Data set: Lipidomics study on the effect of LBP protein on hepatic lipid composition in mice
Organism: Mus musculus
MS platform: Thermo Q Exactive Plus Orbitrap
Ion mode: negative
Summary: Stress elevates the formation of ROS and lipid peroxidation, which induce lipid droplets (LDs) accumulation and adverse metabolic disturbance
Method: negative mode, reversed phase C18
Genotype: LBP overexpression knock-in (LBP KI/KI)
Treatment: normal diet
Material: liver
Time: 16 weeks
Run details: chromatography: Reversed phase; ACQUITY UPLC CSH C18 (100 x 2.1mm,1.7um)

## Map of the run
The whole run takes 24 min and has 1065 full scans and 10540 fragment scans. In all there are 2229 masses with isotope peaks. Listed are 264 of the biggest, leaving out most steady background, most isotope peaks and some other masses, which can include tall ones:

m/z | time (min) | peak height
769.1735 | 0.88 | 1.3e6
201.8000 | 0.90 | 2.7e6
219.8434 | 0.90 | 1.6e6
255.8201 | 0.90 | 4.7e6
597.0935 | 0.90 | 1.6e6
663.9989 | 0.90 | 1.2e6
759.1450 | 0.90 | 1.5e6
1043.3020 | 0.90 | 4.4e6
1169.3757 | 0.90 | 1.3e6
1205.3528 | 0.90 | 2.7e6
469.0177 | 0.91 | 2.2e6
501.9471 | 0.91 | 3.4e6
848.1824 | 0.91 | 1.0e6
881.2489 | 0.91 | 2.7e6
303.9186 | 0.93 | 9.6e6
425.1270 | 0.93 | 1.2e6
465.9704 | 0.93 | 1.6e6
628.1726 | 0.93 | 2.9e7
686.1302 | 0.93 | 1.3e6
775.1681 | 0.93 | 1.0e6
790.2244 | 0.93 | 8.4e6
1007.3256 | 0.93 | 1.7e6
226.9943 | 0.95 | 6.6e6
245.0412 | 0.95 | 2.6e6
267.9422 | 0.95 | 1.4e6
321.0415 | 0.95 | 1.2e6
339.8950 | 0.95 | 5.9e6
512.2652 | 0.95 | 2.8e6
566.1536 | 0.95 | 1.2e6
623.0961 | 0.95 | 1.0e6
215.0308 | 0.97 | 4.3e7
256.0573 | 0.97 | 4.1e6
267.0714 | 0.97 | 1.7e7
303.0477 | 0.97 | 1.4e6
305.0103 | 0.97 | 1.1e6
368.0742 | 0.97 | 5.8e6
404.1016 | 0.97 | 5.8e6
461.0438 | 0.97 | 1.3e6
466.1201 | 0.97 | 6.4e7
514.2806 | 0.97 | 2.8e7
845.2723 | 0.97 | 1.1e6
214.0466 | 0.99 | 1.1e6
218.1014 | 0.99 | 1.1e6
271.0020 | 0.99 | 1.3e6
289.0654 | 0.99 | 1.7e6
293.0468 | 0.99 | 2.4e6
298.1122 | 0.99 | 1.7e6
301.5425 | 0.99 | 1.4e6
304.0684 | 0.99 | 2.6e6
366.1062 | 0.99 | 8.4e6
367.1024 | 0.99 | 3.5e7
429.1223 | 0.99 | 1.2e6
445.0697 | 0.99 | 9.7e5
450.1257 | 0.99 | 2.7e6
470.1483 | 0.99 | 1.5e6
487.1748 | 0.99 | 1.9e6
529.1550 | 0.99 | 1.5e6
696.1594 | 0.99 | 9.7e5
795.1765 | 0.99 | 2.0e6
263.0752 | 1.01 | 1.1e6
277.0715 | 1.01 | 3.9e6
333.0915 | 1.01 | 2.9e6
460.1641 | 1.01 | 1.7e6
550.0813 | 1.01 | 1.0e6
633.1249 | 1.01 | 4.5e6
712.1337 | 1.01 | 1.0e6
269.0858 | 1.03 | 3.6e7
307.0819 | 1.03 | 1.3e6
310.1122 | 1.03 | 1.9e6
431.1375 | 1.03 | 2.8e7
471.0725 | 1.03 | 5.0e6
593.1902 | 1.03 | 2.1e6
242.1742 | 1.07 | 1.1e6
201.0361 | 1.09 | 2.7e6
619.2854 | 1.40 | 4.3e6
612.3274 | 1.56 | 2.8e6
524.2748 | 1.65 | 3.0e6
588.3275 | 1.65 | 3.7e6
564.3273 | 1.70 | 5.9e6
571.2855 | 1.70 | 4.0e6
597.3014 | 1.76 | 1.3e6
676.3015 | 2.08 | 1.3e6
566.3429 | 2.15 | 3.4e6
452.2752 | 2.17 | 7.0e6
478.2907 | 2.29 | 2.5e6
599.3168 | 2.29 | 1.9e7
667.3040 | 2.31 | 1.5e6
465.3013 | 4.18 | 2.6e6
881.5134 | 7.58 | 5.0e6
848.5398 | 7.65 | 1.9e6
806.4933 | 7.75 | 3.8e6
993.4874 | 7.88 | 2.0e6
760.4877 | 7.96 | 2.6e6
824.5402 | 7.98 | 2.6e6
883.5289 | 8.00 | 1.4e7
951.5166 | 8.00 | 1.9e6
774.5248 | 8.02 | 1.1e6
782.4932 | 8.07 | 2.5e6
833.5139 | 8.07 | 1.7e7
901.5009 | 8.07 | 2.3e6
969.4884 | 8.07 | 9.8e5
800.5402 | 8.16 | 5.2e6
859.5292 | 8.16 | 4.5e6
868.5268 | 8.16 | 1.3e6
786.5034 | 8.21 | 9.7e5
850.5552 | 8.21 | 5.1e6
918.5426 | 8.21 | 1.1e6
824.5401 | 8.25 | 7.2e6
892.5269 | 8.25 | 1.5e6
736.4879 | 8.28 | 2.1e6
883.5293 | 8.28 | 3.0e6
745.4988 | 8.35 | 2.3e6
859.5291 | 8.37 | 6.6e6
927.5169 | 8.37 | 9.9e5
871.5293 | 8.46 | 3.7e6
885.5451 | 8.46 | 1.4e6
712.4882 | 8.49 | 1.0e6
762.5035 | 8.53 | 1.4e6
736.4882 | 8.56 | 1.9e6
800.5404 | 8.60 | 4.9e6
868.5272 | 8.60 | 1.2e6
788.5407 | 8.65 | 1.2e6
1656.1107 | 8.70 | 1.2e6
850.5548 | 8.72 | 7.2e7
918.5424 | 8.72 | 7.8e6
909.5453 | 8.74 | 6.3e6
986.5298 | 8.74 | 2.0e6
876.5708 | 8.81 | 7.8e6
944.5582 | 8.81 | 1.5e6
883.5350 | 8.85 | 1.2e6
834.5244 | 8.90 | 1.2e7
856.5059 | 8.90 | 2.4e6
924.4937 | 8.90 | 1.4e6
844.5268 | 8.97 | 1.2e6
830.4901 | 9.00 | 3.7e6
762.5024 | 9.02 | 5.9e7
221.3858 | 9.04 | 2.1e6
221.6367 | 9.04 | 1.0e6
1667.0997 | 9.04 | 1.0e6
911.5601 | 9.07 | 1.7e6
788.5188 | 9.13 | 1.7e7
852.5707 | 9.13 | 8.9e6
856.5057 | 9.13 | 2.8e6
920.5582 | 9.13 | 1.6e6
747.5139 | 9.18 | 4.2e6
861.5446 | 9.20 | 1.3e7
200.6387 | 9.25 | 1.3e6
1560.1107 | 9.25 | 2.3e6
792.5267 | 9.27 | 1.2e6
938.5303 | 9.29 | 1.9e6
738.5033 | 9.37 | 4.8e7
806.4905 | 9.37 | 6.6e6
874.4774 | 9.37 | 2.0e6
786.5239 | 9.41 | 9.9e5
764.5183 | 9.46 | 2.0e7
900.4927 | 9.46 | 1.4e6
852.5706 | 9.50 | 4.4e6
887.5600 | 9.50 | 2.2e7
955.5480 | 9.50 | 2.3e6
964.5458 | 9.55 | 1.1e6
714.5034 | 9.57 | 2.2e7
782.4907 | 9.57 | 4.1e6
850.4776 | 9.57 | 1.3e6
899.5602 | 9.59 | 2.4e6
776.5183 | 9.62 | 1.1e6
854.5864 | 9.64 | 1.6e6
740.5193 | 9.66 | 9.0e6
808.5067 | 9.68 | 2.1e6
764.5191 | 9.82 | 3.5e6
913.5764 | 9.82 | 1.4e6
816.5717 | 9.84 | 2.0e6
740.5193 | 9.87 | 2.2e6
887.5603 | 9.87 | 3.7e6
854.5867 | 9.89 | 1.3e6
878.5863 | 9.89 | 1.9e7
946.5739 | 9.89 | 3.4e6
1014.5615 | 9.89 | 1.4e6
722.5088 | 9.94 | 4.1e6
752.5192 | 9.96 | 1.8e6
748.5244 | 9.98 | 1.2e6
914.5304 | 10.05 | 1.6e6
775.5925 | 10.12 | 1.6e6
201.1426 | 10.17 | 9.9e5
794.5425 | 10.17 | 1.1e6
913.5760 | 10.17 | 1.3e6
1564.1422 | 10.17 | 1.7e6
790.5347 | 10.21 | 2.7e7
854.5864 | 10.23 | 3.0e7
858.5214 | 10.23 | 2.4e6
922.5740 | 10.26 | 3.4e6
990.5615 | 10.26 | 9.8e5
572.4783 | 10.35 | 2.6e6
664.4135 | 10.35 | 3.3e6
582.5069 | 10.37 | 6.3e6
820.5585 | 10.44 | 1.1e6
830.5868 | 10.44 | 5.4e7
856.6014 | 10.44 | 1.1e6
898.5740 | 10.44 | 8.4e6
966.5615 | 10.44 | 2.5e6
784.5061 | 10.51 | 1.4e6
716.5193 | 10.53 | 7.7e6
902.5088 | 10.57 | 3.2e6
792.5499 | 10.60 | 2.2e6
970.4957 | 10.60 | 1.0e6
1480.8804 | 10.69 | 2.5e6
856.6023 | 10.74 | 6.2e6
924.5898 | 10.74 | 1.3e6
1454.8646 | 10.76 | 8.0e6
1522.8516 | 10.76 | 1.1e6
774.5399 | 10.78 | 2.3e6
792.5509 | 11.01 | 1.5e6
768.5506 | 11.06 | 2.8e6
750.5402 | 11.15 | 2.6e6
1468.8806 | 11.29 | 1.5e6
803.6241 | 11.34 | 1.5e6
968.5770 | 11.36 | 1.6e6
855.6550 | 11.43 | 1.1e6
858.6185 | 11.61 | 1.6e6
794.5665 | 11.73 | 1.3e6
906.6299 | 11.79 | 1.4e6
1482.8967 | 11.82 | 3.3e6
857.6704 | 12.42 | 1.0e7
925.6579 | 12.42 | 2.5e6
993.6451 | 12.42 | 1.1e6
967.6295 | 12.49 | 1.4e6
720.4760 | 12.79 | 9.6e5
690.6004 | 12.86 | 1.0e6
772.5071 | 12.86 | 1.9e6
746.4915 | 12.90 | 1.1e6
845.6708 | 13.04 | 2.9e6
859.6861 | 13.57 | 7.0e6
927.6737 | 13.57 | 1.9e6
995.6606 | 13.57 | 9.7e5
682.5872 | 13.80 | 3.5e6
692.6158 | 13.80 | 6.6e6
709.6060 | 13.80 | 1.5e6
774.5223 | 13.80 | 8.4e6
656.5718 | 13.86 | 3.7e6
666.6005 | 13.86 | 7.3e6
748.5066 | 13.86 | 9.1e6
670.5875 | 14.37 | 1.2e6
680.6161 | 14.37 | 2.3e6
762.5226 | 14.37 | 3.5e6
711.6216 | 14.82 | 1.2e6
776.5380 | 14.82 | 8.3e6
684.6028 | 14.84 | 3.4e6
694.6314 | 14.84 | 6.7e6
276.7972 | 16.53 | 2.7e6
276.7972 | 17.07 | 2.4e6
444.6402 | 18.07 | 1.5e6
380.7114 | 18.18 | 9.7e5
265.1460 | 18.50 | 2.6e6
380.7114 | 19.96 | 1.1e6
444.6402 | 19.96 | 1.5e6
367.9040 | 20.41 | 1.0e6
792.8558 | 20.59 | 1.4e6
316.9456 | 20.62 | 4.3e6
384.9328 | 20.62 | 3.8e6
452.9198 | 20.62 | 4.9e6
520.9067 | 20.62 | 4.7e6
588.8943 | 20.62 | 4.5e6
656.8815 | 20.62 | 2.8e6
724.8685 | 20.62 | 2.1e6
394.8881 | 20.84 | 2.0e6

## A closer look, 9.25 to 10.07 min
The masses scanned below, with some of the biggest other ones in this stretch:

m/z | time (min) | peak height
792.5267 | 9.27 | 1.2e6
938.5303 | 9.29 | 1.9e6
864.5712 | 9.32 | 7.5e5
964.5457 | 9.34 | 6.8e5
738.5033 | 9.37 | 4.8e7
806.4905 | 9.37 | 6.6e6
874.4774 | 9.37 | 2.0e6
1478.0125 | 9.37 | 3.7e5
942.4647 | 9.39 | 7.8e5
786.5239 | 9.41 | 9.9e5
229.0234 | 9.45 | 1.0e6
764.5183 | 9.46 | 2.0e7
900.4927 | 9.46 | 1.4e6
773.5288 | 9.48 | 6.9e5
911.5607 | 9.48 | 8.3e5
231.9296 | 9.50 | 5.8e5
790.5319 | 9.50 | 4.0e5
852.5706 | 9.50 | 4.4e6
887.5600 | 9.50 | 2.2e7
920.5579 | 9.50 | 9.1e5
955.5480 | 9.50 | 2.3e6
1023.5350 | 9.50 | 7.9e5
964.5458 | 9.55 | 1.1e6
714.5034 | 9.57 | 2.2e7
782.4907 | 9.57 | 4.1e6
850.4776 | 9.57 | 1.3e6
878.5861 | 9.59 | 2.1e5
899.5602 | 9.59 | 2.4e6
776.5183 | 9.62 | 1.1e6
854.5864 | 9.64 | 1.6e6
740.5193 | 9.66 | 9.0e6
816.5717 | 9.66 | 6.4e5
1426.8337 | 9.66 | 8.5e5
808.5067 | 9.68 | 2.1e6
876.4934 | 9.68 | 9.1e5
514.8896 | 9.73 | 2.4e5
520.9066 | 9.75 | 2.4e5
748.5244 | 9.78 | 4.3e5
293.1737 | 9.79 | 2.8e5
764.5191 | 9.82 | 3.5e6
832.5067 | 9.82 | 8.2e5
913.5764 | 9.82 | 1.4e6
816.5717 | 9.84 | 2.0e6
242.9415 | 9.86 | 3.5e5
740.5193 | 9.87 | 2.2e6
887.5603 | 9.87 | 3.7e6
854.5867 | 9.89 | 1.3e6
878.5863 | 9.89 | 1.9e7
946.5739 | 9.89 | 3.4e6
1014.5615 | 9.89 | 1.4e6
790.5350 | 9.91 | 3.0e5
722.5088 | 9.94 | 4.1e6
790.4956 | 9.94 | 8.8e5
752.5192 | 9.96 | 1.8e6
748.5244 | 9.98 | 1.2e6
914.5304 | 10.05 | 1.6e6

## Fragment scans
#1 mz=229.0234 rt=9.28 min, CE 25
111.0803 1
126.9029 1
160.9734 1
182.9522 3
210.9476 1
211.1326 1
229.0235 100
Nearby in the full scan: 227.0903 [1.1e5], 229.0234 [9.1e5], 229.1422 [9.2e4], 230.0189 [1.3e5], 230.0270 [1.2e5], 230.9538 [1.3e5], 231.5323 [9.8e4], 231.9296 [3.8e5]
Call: Reads as inorganic or metal-containing ion.

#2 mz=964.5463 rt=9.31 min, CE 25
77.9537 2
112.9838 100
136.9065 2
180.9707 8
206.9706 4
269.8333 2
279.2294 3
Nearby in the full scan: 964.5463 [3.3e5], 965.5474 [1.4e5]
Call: Tentative composition C49H82F3NO12P-. Another ion of the same compound would help confirm this.
Assigned peaks:
  180.9707 = CH4F2O6P-

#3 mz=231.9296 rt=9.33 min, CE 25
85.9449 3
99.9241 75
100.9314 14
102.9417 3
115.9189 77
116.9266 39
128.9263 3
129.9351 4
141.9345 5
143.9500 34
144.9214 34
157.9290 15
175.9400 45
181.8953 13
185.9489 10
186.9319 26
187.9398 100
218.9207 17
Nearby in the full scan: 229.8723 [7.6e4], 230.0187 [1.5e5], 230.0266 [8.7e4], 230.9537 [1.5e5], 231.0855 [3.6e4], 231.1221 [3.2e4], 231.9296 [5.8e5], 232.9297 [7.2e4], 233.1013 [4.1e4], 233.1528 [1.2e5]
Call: Reads as inorganic or metal-containing ion.

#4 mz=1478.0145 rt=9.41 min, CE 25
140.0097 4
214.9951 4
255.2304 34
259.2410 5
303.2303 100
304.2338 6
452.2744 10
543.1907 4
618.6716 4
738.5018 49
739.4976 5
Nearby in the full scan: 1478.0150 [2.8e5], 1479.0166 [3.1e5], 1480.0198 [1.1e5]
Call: Tentative composition C82H147N2O16P2-. Another ion of the same compound would help confirm this.
Assigned peaks:
  214.9951 = C4H8O8P-
  255.2304 = C16H31O2-
  259.2410 = C19H31-
  303.2303 = C20H31O2-
  452.2744 = C21H43NO7P-

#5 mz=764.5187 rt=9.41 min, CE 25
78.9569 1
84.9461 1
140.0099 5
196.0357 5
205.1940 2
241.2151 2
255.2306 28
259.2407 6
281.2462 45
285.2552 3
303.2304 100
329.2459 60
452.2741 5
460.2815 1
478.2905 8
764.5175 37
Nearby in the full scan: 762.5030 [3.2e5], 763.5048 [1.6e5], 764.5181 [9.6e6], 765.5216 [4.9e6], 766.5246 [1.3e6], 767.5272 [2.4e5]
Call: Lipid: PE 38:5 (C43H76NO8P, [M-H]-).
Assigned peaks:
  140.0099 = C2H7NO4P-
  196.0357 = C5H11NO5P-
  255.2306 = C16H31O2-
  259.2407 = C19H31-
  281.2462 = C18H33O2-
  303.2304 = C20H31O2-
  329.2459 = C22H33O2-
  452.2741 = C21H43NO7P-
  478.2905 = C23H45NO7P-
  764.5175 = precursor

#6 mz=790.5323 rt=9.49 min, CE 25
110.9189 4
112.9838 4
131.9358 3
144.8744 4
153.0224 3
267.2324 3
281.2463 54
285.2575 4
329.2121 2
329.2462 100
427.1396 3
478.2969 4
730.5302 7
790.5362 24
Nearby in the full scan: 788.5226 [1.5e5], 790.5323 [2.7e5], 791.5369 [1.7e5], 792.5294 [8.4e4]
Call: C45H77NO8P-; most likely C45H78NO8P as [M-H]-. No structure assigned. Class: Glycerophospholipids.
Assigned peaks:
  281.2463 = C18H33O2-
  329.2462 = C22H33O2-
  790.5362 = precursor

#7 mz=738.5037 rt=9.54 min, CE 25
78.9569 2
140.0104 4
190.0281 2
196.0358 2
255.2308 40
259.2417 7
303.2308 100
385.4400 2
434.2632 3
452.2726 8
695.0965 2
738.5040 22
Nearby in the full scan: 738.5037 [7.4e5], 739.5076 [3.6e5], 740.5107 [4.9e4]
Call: phosphatidylethanolamine; PE 16:0_20:4; C41H74NO8P; [M-H]-.
Assigned peaks:
  140.0104 = C2H7NO4P-
  255.2308 = C16H31O2-
  259.2417 = C19H31-
  303.2308 = C20H31O2-
  738.5040 = precursor

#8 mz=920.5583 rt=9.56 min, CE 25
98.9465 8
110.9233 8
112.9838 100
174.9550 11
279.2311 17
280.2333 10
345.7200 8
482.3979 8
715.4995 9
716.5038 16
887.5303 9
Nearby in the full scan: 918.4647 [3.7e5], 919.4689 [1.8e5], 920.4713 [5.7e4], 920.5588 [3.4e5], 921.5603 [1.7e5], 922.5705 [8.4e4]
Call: The ion is C48H84NNaO12P-. Another ion of the same compound would help confirm this.
Assigned peaks:
  112.9838 = C2H2NaO4-
  279.2311 = C18H31O2-

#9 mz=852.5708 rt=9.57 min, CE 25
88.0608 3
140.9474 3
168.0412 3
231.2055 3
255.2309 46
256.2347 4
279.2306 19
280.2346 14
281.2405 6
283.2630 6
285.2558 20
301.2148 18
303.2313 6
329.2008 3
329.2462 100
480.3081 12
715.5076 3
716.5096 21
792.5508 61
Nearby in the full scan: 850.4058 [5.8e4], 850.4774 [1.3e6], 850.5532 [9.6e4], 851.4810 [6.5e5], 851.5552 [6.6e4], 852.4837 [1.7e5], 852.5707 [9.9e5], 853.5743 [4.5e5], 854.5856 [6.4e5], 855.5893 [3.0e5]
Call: Lipid: PC 16:0_22:5 (C46H82NO8P, [M+HCOO]-).
Assigned peaks:
  255.2309 = C16H31O2-
  279.2306 = C18H31O2-
  285.2558 = C21H33-
  301.2148 = C20H29O2-
  303.2313 = C20H31O2-
  329.2462 = C22H33O2-
  792.5508 = C45H79NO8P- (C2H4O2 lost)

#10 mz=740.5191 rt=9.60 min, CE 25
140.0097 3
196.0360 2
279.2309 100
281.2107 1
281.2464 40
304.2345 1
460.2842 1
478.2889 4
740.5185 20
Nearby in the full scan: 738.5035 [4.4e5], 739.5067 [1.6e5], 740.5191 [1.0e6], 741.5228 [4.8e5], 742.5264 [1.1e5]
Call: [M-H]- of PE 18:1_18:2, C41H76NO8P (rule-based lipid annotation).
Assigned peaks:
  279.2309 = C18H31O2-
  281.2464 = C18H33O2-
  478.2889 = C23H45NO7P-
  740.5185 = precursor

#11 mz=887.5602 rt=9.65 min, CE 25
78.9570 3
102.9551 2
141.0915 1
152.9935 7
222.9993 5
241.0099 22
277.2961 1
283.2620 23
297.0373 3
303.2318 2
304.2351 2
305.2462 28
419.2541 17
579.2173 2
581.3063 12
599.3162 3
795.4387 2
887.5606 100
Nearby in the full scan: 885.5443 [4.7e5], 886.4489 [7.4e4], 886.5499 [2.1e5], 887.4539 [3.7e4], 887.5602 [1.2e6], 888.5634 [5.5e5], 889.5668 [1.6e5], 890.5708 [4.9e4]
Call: Lipid: PI 18:0_20:3 (C47H85O13P, [M-H]-).
Assigned peaks:
  141.0915 = C8H13O2-
  222.9993 = C6H8O7P-
  241.0099 = C6H10O8P-
  283.2620 = C18H35O2-
  297.0373 = C16H9O6-
  305.2462 = C20H33O2-
  419.2541 = C21H40O6P-
  579.2173 = C25H40O13P-
  581.3063 = C27H50O11P-
  599.3162 = C27H52O12P-
  887.5606 = precursor

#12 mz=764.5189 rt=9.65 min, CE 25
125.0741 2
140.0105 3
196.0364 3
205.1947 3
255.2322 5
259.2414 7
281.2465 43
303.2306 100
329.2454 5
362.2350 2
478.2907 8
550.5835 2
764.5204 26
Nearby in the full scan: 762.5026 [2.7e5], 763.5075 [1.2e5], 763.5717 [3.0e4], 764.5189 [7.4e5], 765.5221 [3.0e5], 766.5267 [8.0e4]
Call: phosphatidylethanolamine; PE 18:1_20:4; C43H76NO8P; [M-H]-.
Assigned peaks:
  259.2414 = C19H31-
  281.2465 = C18H33O2-
  303.2306 = C20H31O2-
  329.2454 = C22H33O2-
  478.2907 = C23H45NO7P-
  764.5204 = precursor

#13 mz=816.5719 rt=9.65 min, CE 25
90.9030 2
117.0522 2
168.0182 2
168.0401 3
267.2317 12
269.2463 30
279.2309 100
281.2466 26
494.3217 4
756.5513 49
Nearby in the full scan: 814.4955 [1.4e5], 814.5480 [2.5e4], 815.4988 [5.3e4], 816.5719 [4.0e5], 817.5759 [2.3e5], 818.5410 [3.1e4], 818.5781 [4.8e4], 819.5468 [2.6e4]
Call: PC 35:2, C43H82NO8P, [M+HCOO]-; phosphatidylcholine by its class-specific fragments.
Assigned peaks:
  267.2317 = C17H31O2-
  269.2463 = C17H33O2-
  279.2309 = C18H31O2-
  281.2466 = C18H33O2-
  494.3217 = C24H49NO7P-

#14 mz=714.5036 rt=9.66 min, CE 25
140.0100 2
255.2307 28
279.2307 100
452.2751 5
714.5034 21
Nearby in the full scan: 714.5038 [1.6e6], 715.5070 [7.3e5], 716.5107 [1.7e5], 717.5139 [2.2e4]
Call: C39H73NO8P-; most likely C39H74NO8P as [M-H]-. No structure assigned. Class: Glycerophospholipids.
Assigned peaks:
  255.2307 = C16H31O2-
  279.2307 = C18H31O2-
  452.2751 = C21H43NO7P-
  714.5034 = precursor

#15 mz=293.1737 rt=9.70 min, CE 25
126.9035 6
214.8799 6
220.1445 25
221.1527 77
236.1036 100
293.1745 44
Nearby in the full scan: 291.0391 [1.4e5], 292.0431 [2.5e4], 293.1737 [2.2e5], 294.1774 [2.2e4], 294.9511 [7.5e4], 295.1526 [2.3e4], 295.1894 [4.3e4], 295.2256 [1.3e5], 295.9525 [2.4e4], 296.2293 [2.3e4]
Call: C17H25O4-; most likely C17H26O4 as [M-H]-. No structure assigned.
Structure candidates for C17H26O4 [M-H]-, most likely first:
  CC(C)(C)C1=CC(O)(CCC(=O)O)C=C(C(C)(C)C)C1=O 0.37
  CCOC(=O)C1=CC(O)(C(C)(C)C)C(=O)C(C(C)(C)C)=C1 0.04
  (3,5-ditert-butyl-4-hydroxyphenyl) 3-hydroxypropanoate, CC(C)(C)c1cc(OC(=O)CCO)cc(C(C)(C)C)c1O 0.04
  other 0.55
Assigned peaks:
  220.1445 = C14H20O2-•
  221.1527 = C14H21O2- (C3H4O2 lost)
  236.1036 = C13H16O4-•
  293.1745 = precursor

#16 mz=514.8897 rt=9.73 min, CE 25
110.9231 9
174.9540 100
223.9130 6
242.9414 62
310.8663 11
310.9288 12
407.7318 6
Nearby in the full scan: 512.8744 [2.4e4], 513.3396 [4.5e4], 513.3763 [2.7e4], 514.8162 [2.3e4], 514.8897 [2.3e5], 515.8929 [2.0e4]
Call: Reads as inorganic or metal-containing ion.

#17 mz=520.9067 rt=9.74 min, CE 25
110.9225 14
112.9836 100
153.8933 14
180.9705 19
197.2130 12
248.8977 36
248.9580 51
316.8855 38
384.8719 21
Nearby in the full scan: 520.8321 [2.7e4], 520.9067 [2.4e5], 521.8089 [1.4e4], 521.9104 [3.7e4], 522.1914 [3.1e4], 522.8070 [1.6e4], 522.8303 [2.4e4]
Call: Reads as inorganic or metal-containing ion.

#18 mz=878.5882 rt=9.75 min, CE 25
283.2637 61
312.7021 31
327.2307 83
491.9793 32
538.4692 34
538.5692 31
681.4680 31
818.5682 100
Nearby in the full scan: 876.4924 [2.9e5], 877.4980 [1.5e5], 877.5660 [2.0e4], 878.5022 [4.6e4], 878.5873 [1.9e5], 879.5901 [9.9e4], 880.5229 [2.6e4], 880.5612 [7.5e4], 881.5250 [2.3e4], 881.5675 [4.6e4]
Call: [M+HCOO]- of PC 18:0_22:6, C48H84NO8P (rule-based lipid annotation).
Assigned peaks:
  327.2307 = C22H31O2-
  681.4680 = C42H65O7-

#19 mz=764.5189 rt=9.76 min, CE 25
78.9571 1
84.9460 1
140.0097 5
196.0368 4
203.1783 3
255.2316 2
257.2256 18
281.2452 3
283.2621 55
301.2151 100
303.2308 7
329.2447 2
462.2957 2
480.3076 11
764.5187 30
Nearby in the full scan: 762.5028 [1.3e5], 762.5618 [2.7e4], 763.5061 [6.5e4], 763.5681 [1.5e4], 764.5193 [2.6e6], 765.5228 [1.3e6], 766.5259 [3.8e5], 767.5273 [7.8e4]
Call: [M-H]- of PE 18:0_20:5, C43H76NO8P (rule-based lipid annotation). Chain lengths come from the fragments; sn-positions and double-bond positions are open.
Assigned peaks:
  140.0097 = C2H7NO4P-
  257.2256 = C19H29-
  283.2621 = C18H35O2-
  301.2151 = C20H29O2-
  303.2308 = C20H31O2-
  764.5187 = precursor

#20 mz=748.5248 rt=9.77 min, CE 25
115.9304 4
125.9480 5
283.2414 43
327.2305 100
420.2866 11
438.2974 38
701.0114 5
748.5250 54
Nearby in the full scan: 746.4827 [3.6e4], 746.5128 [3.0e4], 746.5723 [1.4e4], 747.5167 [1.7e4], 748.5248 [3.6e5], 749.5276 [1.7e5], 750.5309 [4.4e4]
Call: C43H75NO7P-; most likely C43H76NO7P as [M-H]-. No structure assigned. Class: Glycerophospholipids.
Assigned peaks:
  283.2414 = C21H31-
  327.2305 = C22H31O2-
  438.2974 = C28H40NO3-
  748.5250 = precursor

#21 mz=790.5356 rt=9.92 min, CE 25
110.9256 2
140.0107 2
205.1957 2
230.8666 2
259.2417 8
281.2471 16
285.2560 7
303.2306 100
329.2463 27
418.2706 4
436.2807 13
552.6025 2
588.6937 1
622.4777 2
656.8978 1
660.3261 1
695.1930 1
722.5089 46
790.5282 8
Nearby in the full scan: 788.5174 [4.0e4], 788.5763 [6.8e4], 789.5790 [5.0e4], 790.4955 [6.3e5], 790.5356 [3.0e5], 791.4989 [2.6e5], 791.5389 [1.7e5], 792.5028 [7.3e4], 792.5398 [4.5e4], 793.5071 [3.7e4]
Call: C45H77NO8P-; most likely C45H78NO8P as [M-H]-. No structure assigned. Class: Glycerophospholipids.
Assigned peaks:
  259.2417 = C19H31-
  281.2471 = C18H33O2-
  285.2560 = C21H33-
  303.2306 = C20H31O2-
  329.2463 = C22H33O2-
  436.2807 = C21H43NO6P-
  722.5089 = C41H73NO7P- (C4H4O lost)
  790.5282 = precursor

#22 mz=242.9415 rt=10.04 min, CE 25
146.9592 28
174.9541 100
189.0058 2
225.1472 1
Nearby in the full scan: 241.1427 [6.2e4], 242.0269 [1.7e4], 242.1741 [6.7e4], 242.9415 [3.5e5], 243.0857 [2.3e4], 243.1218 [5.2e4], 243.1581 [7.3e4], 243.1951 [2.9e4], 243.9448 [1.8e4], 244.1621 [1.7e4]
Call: Reads as inorganic or metal-containing ion. This scan alone may not settle the call.

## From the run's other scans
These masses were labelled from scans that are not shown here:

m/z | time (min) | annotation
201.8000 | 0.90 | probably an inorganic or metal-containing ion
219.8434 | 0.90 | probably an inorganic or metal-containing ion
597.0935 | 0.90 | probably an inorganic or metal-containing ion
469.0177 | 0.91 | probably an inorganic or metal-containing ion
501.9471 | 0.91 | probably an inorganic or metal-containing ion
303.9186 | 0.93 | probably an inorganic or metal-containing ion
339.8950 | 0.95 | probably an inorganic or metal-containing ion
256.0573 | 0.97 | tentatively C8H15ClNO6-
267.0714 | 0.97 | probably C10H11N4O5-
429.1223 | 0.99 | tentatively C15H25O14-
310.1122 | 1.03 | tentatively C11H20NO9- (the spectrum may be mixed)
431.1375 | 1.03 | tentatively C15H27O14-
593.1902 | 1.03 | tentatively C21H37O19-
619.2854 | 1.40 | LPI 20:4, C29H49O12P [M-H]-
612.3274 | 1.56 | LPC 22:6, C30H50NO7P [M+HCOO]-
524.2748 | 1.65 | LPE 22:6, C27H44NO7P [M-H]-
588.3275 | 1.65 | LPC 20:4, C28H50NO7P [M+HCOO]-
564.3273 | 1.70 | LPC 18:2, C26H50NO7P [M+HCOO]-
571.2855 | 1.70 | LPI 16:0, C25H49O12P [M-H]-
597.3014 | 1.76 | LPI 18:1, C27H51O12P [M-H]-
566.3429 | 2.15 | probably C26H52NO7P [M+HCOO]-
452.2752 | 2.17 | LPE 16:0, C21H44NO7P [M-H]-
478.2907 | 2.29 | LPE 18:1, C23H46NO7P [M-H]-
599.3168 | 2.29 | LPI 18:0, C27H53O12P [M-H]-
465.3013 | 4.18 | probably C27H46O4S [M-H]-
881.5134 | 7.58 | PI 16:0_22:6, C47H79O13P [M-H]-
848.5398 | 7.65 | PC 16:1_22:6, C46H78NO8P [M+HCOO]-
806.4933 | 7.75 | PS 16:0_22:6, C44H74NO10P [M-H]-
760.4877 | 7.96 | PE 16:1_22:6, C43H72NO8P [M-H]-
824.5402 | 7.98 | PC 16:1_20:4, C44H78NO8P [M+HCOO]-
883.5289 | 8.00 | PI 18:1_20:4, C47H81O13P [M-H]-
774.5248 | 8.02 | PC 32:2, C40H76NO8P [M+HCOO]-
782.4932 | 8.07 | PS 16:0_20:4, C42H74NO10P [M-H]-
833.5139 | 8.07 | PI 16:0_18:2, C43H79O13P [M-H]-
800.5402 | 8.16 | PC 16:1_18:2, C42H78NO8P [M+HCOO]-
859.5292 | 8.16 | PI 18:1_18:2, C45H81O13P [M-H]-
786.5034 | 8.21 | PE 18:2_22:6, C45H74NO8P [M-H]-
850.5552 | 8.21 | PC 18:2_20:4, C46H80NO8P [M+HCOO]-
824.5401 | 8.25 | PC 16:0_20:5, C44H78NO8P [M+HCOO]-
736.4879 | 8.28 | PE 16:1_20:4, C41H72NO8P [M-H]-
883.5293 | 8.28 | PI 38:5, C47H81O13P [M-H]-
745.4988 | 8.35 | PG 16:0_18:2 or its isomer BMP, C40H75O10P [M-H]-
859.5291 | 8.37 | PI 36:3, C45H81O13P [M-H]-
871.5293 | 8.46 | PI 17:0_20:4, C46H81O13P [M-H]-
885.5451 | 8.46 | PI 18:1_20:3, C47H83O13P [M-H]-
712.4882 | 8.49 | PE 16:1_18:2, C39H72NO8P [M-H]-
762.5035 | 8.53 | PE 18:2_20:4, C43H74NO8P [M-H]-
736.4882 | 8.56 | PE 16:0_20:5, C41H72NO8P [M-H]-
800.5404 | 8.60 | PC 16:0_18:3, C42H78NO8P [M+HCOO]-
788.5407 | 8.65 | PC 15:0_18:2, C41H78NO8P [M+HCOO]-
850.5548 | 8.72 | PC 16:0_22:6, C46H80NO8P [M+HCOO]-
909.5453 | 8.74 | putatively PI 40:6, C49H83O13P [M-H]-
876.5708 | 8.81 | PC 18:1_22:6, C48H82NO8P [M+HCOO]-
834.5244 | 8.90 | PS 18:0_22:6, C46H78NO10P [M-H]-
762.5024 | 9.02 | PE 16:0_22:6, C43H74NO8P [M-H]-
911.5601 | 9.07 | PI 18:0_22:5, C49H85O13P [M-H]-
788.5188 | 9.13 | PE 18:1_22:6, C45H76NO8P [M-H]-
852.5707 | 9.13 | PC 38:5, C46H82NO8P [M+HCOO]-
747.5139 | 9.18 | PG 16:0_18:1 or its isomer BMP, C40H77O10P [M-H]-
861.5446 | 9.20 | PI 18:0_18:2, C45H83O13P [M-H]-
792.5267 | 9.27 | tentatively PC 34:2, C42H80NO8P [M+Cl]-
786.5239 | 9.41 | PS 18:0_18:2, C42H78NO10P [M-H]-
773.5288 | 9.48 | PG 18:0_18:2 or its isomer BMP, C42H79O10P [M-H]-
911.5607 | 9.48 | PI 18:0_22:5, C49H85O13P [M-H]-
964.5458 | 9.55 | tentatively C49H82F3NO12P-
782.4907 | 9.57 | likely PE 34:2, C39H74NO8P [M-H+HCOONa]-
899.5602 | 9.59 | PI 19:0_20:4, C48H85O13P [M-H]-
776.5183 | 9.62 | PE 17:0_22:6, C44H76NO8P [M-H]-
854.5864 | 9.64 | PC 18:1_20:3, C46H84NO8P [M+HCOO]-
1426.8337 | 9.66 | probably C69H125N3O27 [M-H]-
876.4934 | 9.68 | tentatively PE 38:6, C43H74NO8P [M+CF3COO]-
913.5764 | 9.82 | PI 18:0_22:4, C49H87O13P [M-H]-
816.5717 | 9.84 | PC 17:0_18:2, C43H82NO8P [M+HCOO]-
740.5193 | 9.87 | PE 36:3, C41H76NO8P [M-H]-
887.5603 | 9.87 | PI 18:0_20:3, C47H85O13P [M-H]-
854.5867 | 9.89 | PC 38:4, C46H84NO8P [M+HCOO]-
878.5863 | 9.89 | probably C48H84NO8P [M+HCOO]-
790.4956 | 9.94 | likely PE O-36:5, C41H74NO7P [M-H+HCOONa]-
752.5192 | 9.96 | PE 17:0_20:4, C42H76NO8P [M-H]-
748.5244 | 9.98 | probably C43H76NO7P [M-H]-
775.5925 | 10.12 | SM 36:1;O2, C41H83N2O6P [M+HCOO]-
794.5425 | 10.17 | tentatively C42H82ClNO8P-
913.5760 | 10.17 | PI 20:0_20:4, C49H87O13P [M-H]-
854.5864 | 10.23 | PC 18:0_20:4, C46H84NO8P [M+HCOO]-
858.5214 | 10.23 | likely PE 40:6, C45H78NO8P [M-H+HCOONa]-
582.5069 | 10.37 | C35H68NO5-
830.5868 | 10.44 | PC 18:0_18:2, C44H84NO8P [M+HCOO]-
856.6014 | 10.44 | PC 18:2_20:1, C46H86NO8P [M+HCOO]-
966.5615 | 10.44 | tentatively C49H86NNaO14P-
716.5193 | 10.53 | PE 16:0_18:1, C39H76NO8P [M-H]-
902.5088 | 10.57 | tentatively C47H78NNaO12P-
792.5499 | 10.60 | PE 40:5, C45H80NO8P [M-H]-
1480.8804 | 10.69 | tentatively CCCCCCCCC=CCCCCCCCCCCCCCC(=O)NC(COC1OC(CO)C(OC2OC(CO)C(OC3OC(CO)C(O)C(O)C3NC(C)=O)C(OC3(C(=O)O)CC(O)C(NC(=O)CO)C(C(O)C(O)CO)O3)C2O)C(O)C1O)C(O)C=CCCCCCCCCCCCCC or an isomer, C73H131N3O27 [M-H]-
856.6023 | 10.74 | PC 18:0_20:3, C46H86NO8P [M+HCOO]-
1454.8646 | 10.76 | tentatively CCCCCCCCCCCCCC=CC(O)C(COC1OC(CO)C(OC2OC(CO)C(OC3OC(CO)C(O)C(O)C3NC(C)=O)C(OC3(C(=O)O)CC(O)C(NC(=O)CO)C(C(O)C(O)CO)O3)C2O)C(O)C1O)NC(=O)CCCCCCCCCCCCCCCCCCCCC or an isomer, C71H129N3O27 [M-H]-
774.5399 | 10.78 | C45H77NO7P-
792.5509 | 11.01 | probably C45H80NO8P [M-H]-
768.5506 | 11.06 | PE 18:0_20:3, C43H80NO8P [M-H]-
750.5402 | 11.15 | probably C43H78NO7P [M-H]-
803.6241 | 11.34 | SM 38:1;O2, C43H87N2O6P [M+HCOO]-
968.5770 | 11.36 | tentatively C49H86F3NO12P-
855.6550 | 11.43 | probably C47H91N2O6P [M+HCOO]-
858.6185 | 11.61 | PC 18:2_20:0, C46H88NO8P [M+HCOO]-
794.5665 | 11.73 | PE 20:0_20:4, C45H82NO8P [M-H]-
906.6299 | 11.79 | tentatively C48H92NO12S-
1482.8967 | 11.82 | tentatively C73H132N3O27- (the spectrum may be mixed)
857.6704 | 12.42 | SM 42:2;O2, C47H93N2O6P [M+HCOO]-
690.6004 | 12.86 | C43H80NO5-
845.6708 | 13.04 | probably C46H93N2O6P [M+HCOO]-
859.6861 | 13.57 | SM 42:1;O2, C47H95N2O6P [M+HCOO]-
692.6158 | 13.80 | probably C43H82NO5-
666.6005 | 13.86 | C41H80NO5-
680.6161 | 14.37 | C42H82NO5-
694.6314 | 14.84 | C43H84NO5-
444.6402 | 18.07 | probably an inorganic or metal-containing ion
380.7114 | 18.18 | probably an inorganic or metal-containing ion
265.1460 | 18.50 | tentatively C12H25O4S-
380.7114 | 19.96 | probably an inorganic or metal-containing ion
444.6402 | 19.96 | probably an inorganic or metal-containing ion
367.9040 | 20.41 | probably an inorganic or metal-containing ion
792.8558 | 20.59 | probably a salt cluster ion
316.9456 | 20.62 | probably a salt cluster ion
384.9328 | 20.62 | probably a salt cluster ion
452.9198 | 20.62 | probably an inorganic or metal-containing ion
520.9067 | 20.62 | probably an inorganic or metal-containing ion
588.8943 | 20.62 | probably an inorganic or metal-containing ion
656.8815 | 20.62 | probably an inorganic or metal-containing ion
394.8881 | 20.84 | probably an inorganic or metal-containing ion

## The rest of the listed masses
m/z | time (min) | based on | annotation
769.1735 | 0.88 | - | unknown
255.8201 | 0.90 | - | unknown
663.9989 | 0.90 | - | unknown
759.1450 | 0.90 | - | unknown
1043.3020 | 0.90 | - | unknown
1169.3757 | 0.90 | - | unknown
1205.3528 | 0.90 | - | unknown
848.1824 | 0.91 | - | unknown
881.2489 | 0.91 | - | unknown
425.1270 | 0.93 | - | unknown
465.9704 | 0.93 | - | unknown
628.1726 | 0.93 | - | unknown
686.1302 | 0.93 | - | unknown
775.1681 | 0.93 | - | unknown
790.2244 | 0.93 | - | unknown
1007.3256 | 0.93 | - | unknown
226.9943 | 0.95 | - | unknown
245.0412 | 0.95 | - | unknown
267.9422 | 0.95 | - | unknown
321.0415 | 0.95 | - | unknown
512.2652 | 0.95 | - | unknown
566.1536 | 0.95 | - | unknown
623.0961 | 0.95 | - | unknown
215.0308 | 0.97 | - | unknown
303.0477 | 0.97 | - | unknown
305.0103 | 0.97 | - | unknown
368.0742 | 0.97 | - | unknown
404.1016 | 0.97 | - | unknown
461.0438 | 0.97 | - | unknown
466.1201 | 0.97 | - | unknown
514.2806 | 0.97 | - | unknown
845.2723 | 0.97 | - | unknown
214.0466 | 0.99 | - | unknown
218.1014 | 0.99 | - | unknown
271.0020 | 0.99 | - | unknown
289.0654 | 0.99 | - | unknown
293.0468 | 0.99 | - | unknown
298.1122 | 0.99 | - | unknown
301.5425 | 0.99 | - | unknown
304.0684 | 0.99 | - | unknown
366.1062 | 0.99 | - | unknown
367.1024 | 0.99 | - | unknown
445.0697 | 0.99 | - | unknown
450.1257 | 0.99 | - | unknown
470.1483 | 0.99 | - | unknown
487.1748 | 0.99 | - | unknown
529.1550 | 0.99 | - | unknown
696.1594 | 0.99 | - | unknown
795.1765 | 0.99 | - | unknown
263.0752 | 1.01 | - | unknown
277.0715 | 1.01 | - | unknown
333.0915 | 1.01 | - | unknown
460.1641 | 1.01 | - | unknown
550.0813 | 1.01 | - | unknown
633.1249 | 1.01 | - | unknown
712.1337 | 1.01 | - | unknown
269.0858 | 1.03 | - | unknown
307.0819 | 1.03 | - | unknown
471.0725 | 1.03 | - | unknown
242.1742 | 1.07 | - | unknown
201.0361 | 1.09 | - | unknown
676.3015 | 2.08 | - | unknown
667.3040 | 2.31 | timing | probably [M-H+HCOONa]- of the molecule that gives 599.3168 (LPI 18:0)
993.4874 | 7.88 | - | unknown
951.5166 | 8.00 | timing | probably [M-H+HCOONa]- of the molecule that gives 883.5289 (PI 18:1_20:4)
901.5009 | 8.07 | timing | probably [M-H+HCOONa]- of the molecule that gives 833.5139 (PI 16:0_18:2)
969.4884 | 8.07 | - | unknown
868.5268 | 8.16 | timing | probably [M+HCOO+HCOONa]- of the molecule that gives 800.5402 (PC 16:1_18:2)
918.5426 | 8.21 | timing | probably [M+HCOO+HCOONa]- of the molecule that gives 850.5552 (PC 18:2_20:4)
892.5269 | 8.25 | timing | probably [M+HCOO+HCOONa]- of the molecule that gives 824.5401 (PC 16:0_20:5)
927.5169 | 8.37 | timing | probably [M-H+HCOONa]- of the molecule that gives 859.5291 (PI 36:3)
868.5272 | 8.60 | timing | probably [M+HCOO+HCOONa]- of the molecule that gives 800.5404 (PC 16:0_18:3)
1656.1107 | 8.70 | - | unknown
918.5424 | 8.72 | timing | probably [M+HCOO+HCOONa]- of the molecule that gives 850.5548 (PC 16:0_22:6)
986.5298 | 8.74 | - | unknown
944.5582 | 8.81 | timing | probably [M+HCOO+HCOONa]- of the molecule that gives 876.5708 (PC 18:1_22:6)
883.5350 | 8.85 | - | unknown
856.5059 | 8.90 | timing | probably [M+Na-2H]- of the molecule that gives 834.5244 (PS 18:0_22:6)
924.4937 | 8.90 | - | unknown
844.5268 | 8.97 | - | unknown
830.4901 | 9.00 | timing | probably [M-H+HCOONa]- of the molecule that gives 762.5024 (PE 16:0_22:6)
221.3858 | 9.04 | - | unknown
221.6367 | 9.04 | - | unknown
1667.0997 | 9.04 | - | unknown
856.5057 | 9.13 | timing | probably [M-H+HCOONa]- of the molecule that gives 788.5188 (PE 18:1_22:6)
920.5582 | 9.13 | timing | probably [M+HCOO+HCOONa]- of the molecule that gives 852.5707 (PC 38:5)
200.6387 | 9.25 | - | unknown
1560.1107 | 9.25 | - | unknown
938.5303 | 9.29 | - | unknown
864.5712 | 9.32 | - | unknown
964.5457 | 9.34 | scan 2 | tentatively C49H82F3NO12P-
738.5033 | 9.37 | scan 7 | PE 16:0_20:4, C41H74NO8P [M-H]-
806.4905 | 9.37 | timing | probably [M-H+HCOONa]- of the molecule that gives 738.5033 (PE 16:0_20:4)
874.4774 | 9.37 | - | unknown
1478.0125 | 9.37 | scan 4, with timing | probably [2M-H]- of the molecule that gives 738.5033 (PE 16:0_20:4)
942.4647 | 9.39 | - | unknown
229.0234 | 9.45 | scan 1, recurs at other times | probably an inorganic or metal-containing ion (perhaps background, or a peak's tail)
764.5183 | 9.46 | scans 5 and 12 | PE 38:5, C43H76NO8P [M-H]-
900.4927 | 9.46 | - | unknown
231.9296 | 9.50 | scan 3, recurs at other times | probably an inorganic or metal-containing ion (perhaps background, or a peak's tail)
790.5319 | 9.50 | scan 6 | probably C45H78NO8P [M-H]-
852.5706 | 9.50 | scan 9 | PC 16:0_22:5, C46H82NO8P [M+HCOO]-
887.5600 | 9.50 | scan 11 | PI 18:0_20:3, C47H85O13P [M-H]-
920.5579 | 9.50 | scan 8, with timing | probably [M+HCOO+HCOONa]- of the molecule that gives 852.5706 (PC 16:0_22:5)
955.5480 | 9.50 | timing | probably [M-H+HCOONa]- of the molecule that gives 887.5600 (PI 18:0_20:3)
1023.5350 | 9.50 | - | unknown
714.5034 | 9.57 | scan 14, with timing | probably [M-H]- of the molecule that gives 782.4907 (likely PE 34:2)
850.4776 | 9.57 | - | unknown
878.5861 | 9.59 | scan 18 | PC 18:0_22:6, C48H84NO8P [M+HCOO]-
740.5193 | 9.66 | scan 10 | PE 18:1_18:2, C41H76NO8P [M-H]-
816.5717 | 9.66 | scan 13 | PC 35:2, C43H82NO8P [M+HCOO]-
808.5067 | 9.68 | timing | probably [M-H+HCOONa]- of the molecule that gives 740.5193 (PE 18:1_18:2)
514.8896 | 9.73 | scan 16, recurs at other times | probably an inorganic or metal-containing ion (perhaps background, or a peak's tail)
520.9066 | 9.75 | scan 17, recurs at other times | probably an inorganic or metal-containing ion (perhaps background, or a peak's tail)
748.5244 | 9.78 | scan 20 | probably C43H76NO7P [M-H]-
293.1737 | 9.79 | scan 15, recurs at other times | probably C17H26O4 [M-H]- (perhaps background, or a peak's tail)
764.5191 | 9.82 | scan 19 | PE 18:0_20:5, C43H76NO8P [M-H]-
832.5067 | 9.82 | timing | probably [M-H+HCOONa]- of the molecule that gives 764.5191 (PE 18:0_20:5)
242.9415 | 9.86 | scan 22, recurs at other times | probably an inorganic or metal-containing ion (perhaps background, or a peak's tail)
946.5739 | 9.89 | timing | probably [M+HCOO+HCOONa]- of the molecule that gives 878.5863 (C48H84NO8P)
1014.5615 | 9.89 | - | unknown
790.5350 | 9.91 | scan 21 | probably C45H78NO8P [M-H]-
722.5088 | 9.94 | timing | probably [M-H]- of the molecule that gives 790.4956 (likely PE O-36:5)
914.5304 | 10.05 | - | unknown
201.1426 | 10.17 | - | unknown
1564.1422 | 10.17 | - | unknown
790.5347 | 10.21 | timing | probably [M-H]- of the molecule that gives 858.5214 (likely PE 40:6)
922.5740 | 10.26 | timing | probably [M+HCOO+HCOONa]- of the molecule that gives 854.5864 (PC 18:0_20:4)
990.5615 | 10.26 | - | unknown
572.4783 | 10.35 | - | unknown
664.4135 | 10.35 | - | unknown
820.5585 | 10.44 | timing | probably [M+Cl]- of the molecule that gives 830.5868 (PC 18:0_18:2)
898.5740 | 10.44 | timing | probably [M+HCOO+HCOONa]- of the molecule that gives 830.5868 (PC 18:0_18:2)
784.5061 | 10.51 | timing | probably [M-H+HCOONa]- of the molecule that gives 716.5193 (PE 16:0_18:1)
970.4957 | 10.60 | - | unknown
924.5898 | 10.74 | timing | probably [M+HCOO+HCOONa]- of the molecule that gives 856.6023 (PC 18:0_20:3)
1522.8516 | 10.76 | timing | probably [M-H+HCOONa]- of the molecule that gives 1454.8646 (C71H129N3O27)
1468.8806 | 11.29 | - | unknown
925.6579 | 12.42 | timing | probably [M+HCOO+HCOONa]- of the molecule that gives 857.6704 (SM 42:2;O2)
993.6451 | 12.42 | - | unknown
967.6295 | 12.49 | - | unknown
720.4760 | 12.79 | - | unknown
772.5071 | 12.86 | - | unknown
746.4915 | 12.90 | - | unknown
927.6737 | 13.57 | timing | probably [M+HCOO+HCOONa]- of the molecule that gives 859.6861 (SM 42:1;O2)
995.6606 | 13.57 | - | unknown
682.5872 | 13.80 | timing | probably [M+Cl]- of the molecule that gives 692.6158 (C42H81NO3)
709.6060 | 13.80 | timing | probably [M+NO3]- of the molecule that gives 692.6158 (C42H81NO3)
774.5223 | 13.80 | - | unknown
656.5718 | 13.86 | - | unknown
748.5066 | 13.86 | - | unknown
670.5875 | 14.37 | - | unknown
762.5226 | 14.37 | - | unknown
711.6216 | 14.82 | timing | probably [M+NO3]- of the molecule that gives 694.6314 (C42H83NO3)
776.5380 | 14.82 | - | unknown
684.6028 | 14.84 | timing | probably [M+Cl]- of the molecule that gives 694.6314 (C42H83NO3)
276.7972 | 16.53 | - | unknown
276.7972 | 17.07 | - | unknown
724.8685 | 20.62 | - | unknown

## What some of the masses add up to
- At 2.29 min, 2 masses probably come from one molecule, LPI 18:0 (C27H53O12P): 599.3168 [M-H]- and 667.3040 [M-H+HCOONa]-.
- At 8.00 min, 2 masses probably come from one molecule, PI 18:1_20:4 (C47H81O13P): 883.5289 [M-H]- and 951.5166 [M-H+HCOONa]-.
- At 8.07 min, 2 masses probably come from one molecule, PI 16:0_18:2 (C43H79O13P): 833.5139 [M-H]- and 901.5009 [M-H+HCOONa]-.
- At 8.16 min, 2 masses probably come from one molecule, PC 16:1_18:2 (C42H78NO8P): 800.5402 [M+HCOO]- and 868.5268 [M+HCOO+HCOONa]-.
- At 8.21 min, 2 masses probably come from one molecule, PC 18:2_20:4 (C46H80NO8P): 850.5552 [M+HCOO]- and 918.5426 [M+HCOO+HCOONa]-.
- At 8.25 min, 2 masses probably come from one molecule, PC 16:0_20:5 (C44H78NO8P): 824.5401 [M+HCOO]- and 892.5269 [M+HCOO+HCOONa]-.
- At 8.37 min, 2 masses probably come from one molecule, PI 36:3 (C45H81O13P): 859.5291 [M-H]- and 927.5169 [M-H+HCOONa]-.
- At 8.60 min, 2 masses probably come from one molecule, PC 16:0_18:3 (C42H78NO8P): 800.5404 [M+HCOO]- and 868.5272 [M+HCOO+HCOONa]-.
- At 8.72 min, 2 masses probably come from one molecule, PC 16:0_22:6 (C46H80NO8P): 850.5548 [M+HCOO]- and 918.5424 [M+HCOO+HCOONa]-.
- At 8.81 min, 2 masses probably come from one molecule, PC 18:1_22:6 (C48H82NO8P): 876.5708 [M+HCOO]- and 944.5582 [M+HCOO+HCOONa]-.
- At 8.90 min, 2 masses probably come from one molecule, PS 18:0_22:6 (C46H78NO10P): 834.5244 [M-H]- and 856.5059 [M+Na-2H]-.
- At 9.02 min, 2 masses probably come from one molecule, PE 16:0_22:6 (C43H74NO8P): 762.5024 [M-H]- and 830.4901 [M-H+HCOONa]-.
- At 9.13 min, 2 masses probably come from one molecule, PE 18:1_22:6 (C45H76NO8P): 788.5188 [M-H]- and 856.5057 [M-H+HCOONa]-.
- At 9.13 min, 2 masses probably come from one molecule, PC 38:5 (C46H82NO8P): 852.5707 [M+HCOO]- and 920.5582 [M+HCOO+HCOONa]-.
- At 9.37 min, 3 masses probably come from one molecule, PE 16:0_20:4 (C41H74NO8P): 738.5033 [M-H]-, 806.4905 [M-H+HCOONa]- and 1478.0125 [2M-H]-.
- At 9.50 min, 2 masses probably come from one molecule, PI 18:0_20:3 (C47H85O13P): 887.5600 [M-H]- and 955.5480 [M-H+HCOONa]-.
- At 9.50 min, 2 masses probably come from one molecule, PC 16:0_22:5 (C46H82NO8P): 852.5706 [M+HCOO]- and 920.5579 [M+HCOO+HCOONa]-.
- At 9.57 min, 2 masses probably come from one molecule, likely PE 34:2 (C39H74NO8P): 782.4907 [M-H+HCOONa]- and 714.5034 [M-H]-.
- At 9.66 min, 2 masses probably come from one molecule, PE 18:1_18:2 (C41H76NO8P): 740.5193 [M-H]- and 808.5067 [M-H+HCOONa]-.
- At 9.82 min, 2 masses probably come from one molecule, PE 18:0_20:5 (C43H76NO8P): 764.5191 [M-H]- and 832.5067 [M-H+HCOONa]-.
- At 9.89 min, 2 masses probably come from one molecule, C48H84NO8P: 878.5863 [M+HCOO]- and 946.5739 [M+HCOO+HCOONa]-.
- At 9.94 min, 2 masses probably come from one molecule, likely PE O-36:5 (C41H74NO7P): 790.4956 [M-H+HCOONa]- and 722.5088 [M-H]-.
- At 10.23 min, 2 masses probably come from one molecule, PC 18:0_20:4 (C46H84NO8P): 854.5864 [M+HCOO]- and 922.5740 [M+HCOO+HCOONa]-.
- At 10.23 min, 2 masses probably come from one molecule, likely PE 40:6 (C45H78NO8P): 858.5214 [M-H+HCOONa]- and 790.5347 [M-H]-.
- At 10.44 min, 3 masses probably come from one molecule, PC 18:0_18:2 (C44H84NO8P): 830.5868 [M+HCOO]-, 820.5585 [M+Cl]- and 898.5740 [M+HCOO+HCOONa]-.
- At 10.53 min, 2 masses probably come from one molecule, PE 16:0_18:1 (C39H76NO8P): 716.5193 [M-H]- and 784.5061 [M-H+HCOONa]-.
- At 10.74 min, 2 masses probably come from one molecule, PC 18:0_20:3 (C46H86NO8P): 856.6023 [M+HCOO]- and 924.5898 [M+HCOO+HCOONa]-.
- At 10.76 min, 2 masses probably come from one molecule, tentatively CCCCCCCCCCCCCC=CC(O)C(COC1OC(CO)C(OC2OC(CO)C(OC3OC(CO)C(O)C(O)C3NC(C)=O)C(OC3(C(=O)O)CC(O)C(NC(=O)CO)C(C(O)C(O)CO)O3)C2O)C(O)C1O)NC(=O)CCCCCCCCCCCCCCCCCCCCC or an isomer (C71H129N3O27): 1454.8646 [M-H]- and 1522.8516 [M-H+HCOONa]-.
- At 12.42 min, 2 masses probably come from one molecule, SM 42:2;O2 (C47H93N2O6P): 857.6704 [M+HCOO]- and 925.6579 [M+HCOO+HCOONa]-.
- At 13.57 min, 2 masses probably come from one molecule, SM 42:1;O2 (C47H95N2O6P): 859.6861 [M+HCOO]- and 927.6737 [M+HCOO+HCOONa]-.
- At 13.80 min, 3 masses probably come from one molecule, C42H81NO3: 692.6158 [M+HCOO]-, 682.5872 [M+Cl]- and 709.6060 [M+NO3]-.
- At 14.84 min, 3 masses probably come from one molecule, C42H83NO3: 694.6314 [M+HCOO]-, 684.6028 [M+Cl]- and 711.6216 [M+NO3]-.